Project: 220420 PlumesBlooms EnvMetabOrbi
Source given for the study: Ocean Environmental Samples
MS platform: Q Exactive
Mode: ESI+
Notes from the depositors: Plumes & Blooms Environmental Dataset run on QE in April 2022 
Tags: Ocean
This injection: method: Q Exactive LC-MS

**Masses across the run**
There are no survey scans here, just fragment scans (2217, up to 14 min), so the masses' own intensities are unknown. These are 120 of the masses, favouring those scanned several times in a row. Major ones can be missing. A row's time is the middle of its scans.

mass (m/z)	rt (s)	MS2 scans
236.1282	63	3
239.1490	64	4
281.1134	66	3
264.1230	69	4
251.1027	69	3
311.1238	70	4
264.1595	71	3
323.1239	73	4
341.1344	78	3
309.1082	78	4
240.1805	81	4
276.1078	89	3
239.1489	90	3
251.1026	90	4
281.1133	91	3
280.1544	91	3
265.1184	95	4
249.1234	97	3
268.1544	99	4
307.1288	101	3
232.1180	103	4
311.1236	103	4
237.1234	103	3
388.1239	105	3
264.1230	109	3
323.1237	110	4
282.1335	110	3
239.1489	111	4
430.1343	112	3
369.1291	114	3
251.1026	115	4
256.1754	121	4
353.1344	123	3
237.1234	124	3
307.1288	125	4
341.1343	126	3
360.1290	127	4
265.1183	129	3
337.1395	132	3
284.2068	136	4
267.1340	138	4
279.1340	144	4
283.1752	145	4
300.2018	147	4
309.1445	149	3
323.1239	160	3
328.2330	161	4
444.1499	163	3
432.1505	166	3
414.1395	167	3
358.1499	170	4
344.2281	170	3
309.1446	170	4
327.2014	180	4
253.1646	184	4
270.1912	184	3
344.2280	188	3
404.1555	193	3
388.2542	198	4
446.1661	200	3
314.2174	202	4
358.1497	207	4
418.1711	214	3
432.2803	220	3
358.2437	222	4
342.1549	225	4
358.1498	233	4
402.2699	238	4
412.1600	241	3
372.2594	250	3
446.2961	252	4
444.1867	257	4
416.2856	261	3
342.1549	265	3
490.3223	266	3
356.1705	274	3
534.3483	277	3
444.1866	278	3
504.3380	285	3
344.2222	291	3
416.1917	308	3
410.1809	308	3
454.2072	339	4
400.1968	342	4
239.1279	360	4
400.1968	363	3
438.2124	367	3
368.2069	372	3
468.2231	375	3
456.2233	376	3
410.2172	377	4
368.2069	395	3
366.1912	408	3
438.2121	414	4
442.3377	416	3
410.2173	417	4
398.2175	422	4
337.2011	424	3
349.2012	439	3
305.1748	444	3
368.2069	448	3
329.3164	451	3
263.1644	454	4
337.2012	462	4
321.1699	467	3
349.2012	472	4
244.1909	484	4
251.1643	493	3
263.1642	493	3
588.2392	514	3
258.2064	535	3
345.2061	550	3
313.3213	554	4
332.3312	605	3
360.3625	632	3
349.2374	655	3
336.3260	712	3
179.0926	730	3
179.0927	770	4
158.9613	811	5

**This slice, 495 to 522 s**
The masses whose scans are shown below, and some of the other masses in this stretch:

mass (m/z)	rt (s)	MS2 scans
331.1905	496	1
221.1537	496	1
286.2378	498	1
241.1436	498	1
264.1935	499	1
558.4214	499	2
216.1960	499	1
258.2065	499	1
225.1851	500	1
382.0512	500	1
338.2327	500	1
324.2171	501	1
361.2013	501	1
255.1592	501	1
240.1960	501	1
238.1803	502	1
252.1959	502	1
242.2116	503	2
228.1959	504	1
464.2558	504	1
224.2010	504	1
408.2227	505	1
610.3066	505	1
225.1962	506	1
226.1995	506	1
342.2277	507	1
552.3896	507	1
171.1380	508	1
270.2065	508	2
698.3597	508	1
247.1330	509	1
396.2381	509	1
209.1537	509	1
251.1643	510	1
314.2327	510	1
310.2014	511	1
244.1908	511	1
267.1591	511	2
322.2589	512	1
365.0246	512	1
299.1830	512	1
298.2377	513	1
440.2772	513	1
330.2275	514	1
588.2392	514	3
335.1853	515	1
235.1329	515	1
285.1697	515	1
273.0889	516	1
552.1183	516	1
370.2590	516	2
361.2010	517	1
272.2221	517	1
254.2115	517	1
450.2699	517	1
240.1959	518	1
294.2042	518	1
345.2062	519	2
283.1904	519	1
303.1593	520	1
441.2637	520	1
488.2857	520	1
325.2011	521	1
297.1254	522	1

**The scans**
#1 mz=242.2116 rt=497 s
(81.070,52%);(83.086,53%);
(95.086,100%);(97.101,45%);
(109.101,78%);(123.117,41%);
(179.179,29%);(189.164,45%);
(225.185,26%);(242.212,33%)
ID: Assigned ions: 109.101 C8H13+, 95.086 C7H11+, 83.086 C6H11+, 81.070 C6H9+. Composition C14H28NO2+; not identified further. Confidence 1.00.

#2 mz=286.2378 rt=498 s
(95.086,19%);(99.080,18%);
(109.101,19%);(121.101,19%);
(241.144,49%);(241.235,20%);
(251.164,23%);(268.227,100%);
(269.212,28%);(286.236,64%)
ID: Precursor loses NH3 to 269.212, H2O to 268.227. By mass alone: 109.101 C8H13+, 99.080 C6H11O+, 95.086 C7H11+.

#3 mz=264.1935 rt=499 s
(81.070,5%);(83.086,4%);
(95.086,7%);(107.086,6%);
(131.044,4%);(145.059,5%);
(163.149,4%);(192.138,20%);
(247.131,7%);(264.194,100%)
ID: Composition C14H27NNaO2+; not identified further. Another ion of the same compound would help confirm this.

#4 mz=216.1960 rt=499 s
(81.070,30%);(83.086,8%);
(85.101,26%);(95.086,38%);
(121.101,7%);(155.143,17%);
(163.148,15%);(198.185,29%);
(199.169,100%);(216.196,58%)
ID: Fragment formulas: 199.169 C12H23O2+, 198.185 C12H24NO+, 95.086 C7H11+, 81.070 C6H9+. C12H26NO2+; most likely C12H25NO2 as [M+H]+. No structure assigned. Confidence 0.76.
Candidates for C12H25NO2 [M+H]+, with the chance of each:
- NAE 10:0, CCCCCCCCCC(=O)NCCO: 0.39
- 2-aminoethyl decanoate, CCCCCCCCCC(=O)OCCN: 0.07
- something else: 0.54

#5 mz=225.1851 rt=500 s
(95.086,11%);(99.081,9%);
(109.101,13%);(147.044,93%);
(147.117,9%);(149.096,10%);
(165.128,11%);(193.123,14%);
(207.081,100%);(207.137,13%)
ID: Assigned product ions: 165.128 C11H17O+, 109.101 C8H13+, 95.086 C7H11+. Tentative composition C14H25O2+. Much of the strong signal is not assigned to this ion.

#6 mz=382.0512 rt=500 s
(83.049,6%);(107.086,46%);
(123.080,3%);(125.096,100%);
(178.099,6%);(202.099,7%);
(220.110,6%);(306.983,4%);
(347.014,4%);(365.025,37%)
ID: Precursor loses NH3 to 365.025. By mass alone: 125.096 C8H13O+, 107.086 C8H11+, 83.049 C5H7O+. Candidate ion formulas, none certain: C17H17ClNO5S+ 0.09.

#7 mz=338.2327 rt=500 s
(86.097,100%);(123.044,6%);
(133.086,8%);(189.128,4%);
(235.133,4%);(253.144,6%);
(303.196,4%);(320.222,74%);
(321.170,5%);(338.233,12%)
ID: C19H32NO4+; most likely C19H31NO4 as [M+H]+. No structure assigned. Confidence 0.83.

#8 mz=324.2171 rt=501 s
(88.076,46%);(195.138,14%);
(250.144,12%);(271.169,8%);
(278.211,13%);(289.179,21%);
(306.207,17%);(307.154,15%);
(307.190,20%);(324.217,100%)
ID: Fragment formulas: 307.190 C18H27O4+, 306.207 C18H28NO3+, 278.211 C17H28NO2+, 271.169 C18H23O2+, 250.144 C14H20NO3+, 195.138 C12H19O2+. Composition C18H30NO4+; not identified further. Confidence 1.00.

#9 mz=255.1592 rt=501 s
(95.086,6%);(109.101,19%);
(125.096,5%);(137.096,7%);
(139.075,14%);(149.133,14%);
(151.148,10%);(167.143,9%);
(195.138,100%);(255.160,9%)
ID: Assigned product ions: 195.138 C12H19O2+, 139.075 C8H11O2+, 109.101 C8H13+. Composition C14H23O4+; not identified further. Confidence 0.99.

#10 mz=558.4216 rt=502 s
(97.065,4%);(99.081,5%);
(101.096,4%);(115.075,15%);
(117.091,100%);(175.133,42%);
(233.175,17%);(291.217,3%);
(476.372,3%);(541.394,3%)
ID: Fragment formulas: 233.175 C12H25O4+, 175.133 C9H19O3+, 117.091 C6H13O2+, 115.075 C6H11O2+. Tentatively PPG (9), CC(O)COC(C)COC(C)COC(C)COC(C)COC(C)COC(C)COC(C)COC(C)CO (C27H56O10, [M+NH4]+). Confidence 0.66.
Candidates for C27H56O10 [M+NH4]+, with the chance of each:
- PPG (9), CC(O)COC(C)COC(C)COC(C)COC(C)COC(C)COC(C)COC(C)COC(C)CO: 0.66
- something else: 0.34

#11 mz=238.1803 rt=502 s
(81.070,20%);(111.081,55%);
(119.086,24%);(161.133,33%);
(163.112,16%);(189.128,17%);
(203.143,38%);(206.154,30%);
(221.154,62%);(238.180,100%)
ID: Fragment formulas: 221.154 C14H21O2+, 206.154 C13H20NO+, 203.143 C14H19O+, 161.133 C12H17+, 119.086 C9H11+, 111.081 C7H11O+. Composition C14H24NO2+; not identified further. Confidence 0.98.

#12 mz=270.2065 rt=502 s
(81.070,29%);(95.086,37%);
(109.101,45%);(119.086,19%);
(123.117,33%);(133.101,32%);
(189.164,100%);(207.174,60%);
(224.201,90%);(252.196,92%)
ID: Fragment formulas: 252.196 C15H26NO2+, 189.164 C14H21+. Composition C15H28NO3+; not identified further. Confidence 1.00.

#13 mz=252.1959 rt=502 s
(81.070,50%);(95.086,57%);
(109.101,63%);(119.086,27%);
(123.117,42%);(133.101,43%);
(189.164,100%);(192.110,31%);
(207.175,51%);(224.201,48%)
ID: Assigned product ions: 207.175 C14H23O+, 189.164 C14H21+, 109.101 C8H13+, 95.086 C7H11+. Composition C15H26NO2+; not identified further. Confidence 0.97.

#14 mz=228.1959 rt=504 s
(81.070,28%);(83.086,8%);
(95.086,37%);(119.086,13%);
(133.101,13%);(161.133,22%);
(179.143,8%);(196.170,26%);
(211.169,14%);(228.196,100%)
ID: C13H26NO2+; most likely C13H25NO2 as [M+H]+. No structure assigned. Confidence 0.89.

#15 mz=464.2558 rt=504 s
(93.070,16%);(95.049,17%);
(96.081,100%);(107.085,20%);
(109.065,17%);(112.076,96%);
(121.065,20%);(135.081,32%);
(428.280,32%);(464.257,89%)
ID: Precursor loses HCl to 428.280. By mass alone: 135.081 C9H11O+, 121.065 C8H9O+, 112.076 C6H10NO+, 107.085 C8H11+, 96.081 C6H10N+.

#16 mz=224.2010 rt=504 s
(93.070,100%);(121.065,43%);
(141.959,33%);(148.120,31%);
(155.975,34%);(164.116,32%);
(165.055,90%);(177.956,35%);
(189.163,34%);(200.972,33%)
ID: Precursor loses H2O + NH3 to 189.163. Peaks explained: 189.163 C14H21+, 121.065 C8H9O+, 93.070 C7H9+. Tentative composition C14H26NO+.

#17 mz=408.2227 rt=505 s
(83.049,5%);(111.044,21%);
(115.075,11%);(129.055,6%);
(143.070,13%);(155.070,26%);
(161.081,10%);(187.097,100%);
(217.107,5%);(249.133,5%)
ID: Assigned ions: 187.097 C9H15O4+, 155.070 C8H11O3+. C18H34NO9+; most likely C18H30O9 as [M+NH4]+. No structure assigned. Confidence 0.99.
Candidates for C18H30O9 [M+NH4]+, with the chance of each:
- COC(=O)CCCCC(=O)OCCOCCOC(=O)CCCCC(=O)OC (in silico): 0.16
- CCCC(C(=O)OC)C(=O)OCCOCCOC(=O)C(CCC)C(=O)OC: 0.05
- COC(=O)C(C(=O)OCCOCCOC(=O)C(C(=O)OC)C(C)C)C(C)C: 0.05
- something else: 0.74

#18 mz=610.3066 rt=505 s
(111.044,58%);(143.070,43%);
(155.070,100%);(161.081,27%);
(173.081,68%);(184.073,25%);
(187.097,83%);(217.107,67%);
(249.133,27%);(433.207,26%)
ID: Assigned product ions: 187.097 C9H15O4+, 173.081 C8H13O4+, 155.070 C8H11O3+. C27H48NO14+; most likely C27H44O14 as [M+NH4]+. No structure assigned. Confidence 0.79.

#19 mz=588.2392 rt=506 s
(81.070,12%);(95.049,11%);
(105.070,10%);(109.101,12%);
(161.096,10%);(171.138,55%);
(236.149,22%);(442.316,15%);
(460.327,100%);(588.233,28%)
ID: By mass alone: 171.138 C10H19O2+, 161.096 C11H13O+, 109.101 C8H13+, 95.049 C6H7O+, 81.070 C6H9+.

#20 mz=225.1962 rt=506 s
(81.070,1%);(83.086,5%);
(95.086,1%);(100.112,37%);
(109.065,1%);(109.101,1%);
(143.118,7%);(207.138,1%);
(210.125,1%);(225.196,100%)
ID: Peaks explained: 143.118 C7H15N2O+, 100.112 C6H14N+, 83.086 C6H11+. C13H24N2O, seen as [M+H]+; assigned to Dicyclohexylurea, O=C(NC1CCCCC1)NC1CCCCC1. Confidence 0.96. Likely class: Organic carbonic acids and derivatives.
Candidates for C13H24N2O [M+H]+, with the chance of each:
- Dicyclohexylurea, O=C(NC1CCCCC1)NC1CCCCC1: 0.96
- something else: 0.04

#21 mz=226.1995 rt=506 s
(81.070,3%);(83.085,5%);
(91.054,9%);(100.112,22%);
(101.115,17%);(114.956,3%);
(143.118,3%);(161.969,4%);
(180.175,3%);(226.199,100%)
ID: C13H24N2O, seen as [M+H]+; assigned to Dicyclohexylurea, O=C(NC1CCCCC1)NC1CCCCC1. The selected precursor is its M+1 isotope peak. Confidence 0.91.

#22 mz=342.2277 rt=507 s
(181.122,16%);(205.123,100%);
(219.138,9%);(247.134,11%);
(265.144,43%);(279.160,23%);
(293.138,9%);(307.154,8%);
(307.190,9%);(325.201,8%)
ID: Peaks explained: 279.160 C16H23O4+, 265.144 C15H21O4+, 247.134 C15H19O3+, 181.122 C11H17O2+. C18H32NO5+; most likely C18H28O5 as [M+NH4]+. No structure assigned. Much of the strong signal is not assigned to this ion.

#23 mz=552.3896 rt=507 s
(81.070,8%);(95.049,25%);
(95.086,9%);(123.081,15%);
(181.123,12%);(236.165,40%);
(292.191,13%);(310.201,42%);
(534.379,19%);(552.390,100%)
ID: Fragment formulas: 534.379 C31H52NO6+, 310.201 C17H28NO4+, 236.165 C14H22NO2+, 95.049 C6H7O+. Composition C31H54NO7+; not identified further. Confidence 0.98.

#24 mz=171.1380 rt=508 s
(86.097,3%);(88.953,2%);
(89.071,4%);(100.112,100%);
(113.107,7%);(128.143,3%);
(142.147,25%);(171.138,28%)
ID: C10H19O2+; most likely C10H18O2 as [M+H]+. No structure assigned. Much of the strong signal is not assigned to this ion.

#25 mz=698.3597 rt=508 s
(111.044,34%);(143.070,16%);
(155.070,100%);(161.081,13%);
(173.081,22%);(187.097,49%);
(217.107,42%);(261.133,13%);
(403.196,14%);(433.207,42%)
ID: Fragments: 433.207 C20H33O10+, 217.107 C10H17O5+, 187.097 C9H15O4+, 155.070 C8H11O3+. C31H56NO16+; most likely C31H52O16 as [M+NH4]+. No structure assigned. Confidence 0.91.

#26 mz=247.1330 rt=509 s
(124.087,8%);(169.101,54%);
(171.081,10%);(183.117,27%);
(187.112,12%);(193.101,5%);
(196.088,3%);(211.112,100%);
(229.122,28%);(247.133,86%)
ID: Fragments: 229.122 C15H17O2+, 211.112 C15H15O+, 183.117 C14H15+, 169.101 C13H13+. Composition C15H19O3+; not identified further. Confidence 1.00.

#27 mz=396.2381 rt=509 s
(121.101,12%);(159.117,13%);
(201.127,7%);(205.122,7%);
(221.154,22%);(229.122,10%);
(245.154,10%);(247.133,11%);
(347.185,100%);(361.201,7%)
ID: Assigned product ions: 347.185 C20H27O5+, 221.154 C14H21O2+, 159.117 C12H15+. C21H34NO6+; most likely C21H30O6 as [M+NH4]+. No structure assigned. Confidence 0.99.

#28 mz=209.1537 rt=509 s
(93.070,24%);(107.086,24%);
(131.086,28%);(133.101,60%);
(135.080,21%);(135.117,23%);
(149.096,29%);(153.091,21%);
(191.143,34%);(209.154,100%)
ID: Composition C13H21O2+; not identified further. Confidence 1.00.

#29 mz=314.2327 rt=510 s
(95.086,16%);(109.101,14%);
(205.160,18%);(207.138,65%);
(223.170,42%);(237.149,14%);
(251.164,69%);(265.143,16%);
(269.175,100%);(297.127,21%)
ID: Precursor loses C2H7N to 269.175, C3H9NO2 to 223.170. Peaks explained: 269.175 C15H25O4+, 251.164 C15H23O3+. C17H32NO4+; most likely C17H28O4 as [M+NH4]+. No structure assigned. Confidence 0.88.

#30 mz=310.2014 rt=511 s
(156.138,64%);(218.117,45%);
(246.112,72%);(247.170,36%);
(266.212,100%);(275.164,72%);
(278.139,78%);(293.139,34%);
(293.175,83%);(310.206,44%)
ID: Assigned product ions: 293.175 C17H25O4+, 275.164 C17H23O3+, 266.212 C16H28NO2+. Composition C17H28NO4+; not identified further. Confidence 1.00.

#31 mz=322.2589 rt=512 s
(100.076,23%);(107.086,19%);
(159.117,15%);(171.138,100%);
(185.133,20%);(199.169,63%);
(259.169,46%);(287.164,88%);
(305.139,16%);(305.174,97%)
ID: Assigned product ions: 171.138 C10H19O2+, 159.117 C12H15+, 107.086 C8H11+. Composition C16H36NO5+; not identified further. Much of the strong signal is not assigned to this ion.

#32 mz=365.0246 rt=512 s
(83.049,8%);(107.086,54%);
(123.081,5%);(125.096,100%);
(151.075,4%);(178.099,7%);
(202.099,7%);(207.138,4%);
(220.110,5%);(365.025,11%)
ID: By mass alone: 125.096 C8H13O+, 107.086 C8H11+, 83.049 C5H7O+. Candidate ion formulas, none certain: C14H14BrN4O3+ 0.39; C17H14ClO5S+ 0.14.

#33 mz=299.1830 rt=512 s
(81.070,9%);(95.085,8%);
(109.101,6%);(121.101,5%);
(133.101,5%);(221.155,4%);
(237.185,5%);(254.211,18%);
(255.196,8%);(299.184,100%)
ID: C14H28NaO5+; most likely C14H28O5 as [M+Na]+. No structure assigned. Another ion of the same compound would help confirm this. Confidence 0.92.

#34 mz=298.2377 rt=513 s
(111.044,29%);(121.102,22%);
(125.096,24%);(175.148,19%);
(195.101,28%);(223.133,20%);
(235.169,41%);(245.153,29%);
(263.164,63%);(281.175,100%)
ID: Assigned ions: 235.169 C15H23O2+, 111.044 C6H7O2+. Tentative composition C17H32NO3+.

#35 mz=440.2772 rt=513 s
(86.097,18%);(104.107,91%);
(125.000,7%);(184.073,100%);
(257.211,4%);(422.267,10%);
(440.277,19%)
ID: Assigned ions: 422.267 C20H41NO6P+, 257.211 C15H29O3+, 184.073 C5H15NO4P+, 125.000 C2H6O4P+, 104.107 C5H14NO+, 86.097 C5H12N+. LPC 12:0, C20H42NO7P, [M+H]+; lysophosphatidylcholine by its class-specific fragments.

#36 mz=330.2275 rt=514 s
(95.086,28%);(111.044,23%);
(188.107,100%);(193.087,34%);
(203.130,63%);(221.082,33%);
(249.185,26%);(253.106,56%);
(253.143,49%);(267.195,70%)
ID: Fragments: 267.195 C16H27O3+, 253.143 C14H21O4+, 95.086 C7H11+. Tentative composition C17H32NO5+. Confidence 0.72.

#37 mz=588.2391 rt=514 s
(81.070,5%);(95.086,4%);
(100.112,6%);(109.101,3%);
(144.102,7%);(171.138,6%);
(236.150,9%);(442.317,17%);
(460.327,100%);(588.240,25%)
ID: By mass alone: 171.138 C10H19O2+, 144.102 C7H14NO2+, 100.112 C6H14N+.

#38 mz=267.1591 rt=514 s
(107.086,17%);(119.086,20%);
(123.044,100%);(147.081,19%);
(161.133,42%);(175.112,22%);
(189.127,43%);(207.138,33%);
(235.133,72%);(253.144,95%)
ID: Fragment formulas: 253.144 C14H21O4+, 235.133 C14H19O3+, 207.138 C13H19O2+, 189.127 C13H17O+, 161.133 C12H17+, 123.044 C7H7O2+. Composition C15H23O4+; not identified further. Confidence 1.00.

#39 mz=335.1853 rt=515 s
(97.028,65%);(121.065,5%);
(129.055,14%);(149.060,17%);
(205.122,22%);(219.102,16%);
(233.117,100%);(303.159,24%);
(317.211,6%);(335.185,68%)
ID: Peaks explained: 303.159 C18H23O4+, 233.117 C14H17O3+, 97.028 C5H5O2+. Composition C19H27O5+; not identified further. Confidence 1.00.

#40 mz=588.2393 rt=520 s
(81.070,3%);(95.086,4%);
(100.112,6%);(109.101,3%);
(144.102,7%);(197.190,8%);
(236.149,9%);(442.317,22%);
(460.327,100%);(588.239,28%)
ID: By mass alone: 144.102 C7H14NO2+, 100.112 C6H14N+.

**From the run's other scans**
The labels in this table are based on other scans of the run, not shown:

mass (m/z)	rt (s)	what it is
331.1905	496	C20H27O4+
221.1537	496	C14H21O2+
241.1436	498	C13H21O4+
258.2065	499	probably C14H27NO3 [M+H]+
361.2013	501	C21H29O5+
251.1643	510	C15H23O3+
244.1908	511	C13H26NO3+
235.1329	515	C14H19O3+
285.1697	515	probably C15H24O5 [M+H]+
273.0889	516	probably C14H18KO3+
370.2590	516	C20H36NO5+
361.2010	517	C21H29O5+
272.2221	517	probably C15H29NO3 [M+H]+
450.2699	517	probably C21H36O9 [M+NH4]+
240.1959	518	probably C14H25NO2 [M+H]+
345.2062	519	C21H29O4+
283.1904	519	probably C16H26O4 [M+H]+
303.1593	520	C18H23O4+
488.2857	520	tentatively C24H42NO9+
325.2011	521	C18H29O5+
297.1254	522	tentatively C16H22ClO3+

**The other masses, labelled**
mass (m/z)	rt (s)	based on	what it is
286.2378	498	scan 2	no label
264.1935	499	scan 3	probably C14H27NNaO2+
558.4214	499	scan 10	tentatively PPG (9), C27H56O10 [M+NH4]+, usually a lab contaminant
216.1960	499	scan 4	probably C12H25NO2 [M+H]+
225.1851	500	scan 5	tentatively C14H25O2+ (the spectrum may be mixed)
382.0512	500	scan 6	no label
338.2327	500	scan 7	probably C19H31NO4 [M+H]+
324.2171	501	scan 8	C18H30NO4+
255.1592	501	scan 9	C14H23O4+
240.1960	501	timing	probably [M+H-H2O]+ of the molecule that gives 258.2065 (C14H27NO3)
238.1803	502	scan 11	C14H24NO2+
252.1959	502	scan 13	C15H26NO2+
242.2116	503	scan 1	C14H28NO2+
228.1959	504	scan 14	probably C13H25NO2 [M+H]+
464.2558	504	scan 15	no label
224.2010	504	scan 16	tentatively C14H26NO+
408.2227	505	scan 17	probably C18H30O9 [M+NH4]+
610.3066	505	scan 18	probably C27H44O14 [M+NH4]+
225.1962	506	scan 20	Dicyclohexylurea, C13H24N2O [M+H]+, usually a lab contaminant
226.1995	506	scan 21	perhaps an isotope peak of C13H25N2O+
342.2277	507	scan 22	probably C18H28O5 [M+NH4]+ (the spectrum may be mixed)
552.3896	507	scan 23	C31H54NO7+
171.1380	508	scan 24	probably C10H18O2 [M+H]+ (the spectrum may be mixed)
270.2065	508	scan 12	C15H28NO3+
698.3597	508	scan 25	probably C31H52O16 [M+NH4]+
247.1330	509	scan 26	C15H19O3+
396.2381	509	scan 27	probably C21H30O6 [M+NH4]+
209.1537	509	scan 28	C13H21O2+
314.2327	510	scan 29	probably C17H28O4 [M+NH4]+
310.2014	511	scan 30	C17H28NO4+
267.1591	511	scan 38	C15H23O4+
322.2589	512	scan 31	probably C16H36NO5+ (the spectrum may be mixed)
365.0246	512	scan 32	no label
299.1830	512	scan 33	probably C14H28O5 [M+Na]+
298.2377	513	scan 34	tentatively C17H32NO3+
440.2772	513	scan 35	LPC 12:0, C20H42NO7P [M+H]+
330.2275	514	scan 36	tentatively C17H32NO5+
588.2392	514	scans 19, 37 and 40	no label
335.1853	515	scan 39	C19H27O5+
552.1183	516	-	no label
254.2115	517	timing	probably [M+H-H2O]+ of the molecule that gives 272.2221 (C15H29NO3)
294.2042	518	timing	probably [M+Na]+ of the molecule that gives 272.2221 (C15H29NO3)
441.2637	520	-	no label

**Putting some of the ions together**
- At 499 s, 2 masses probably come from one molecule, C14H27NO3: 258.2065 [M+H]+ and 240.1960 [M+H-H2O]+.
- At 517 s, 3 masses probably come from one molecule, C15H29NO3: 272.2221 [M+H]+, 294.2042 [M+Na]+ and 254.2115 [M+H-H2O]+.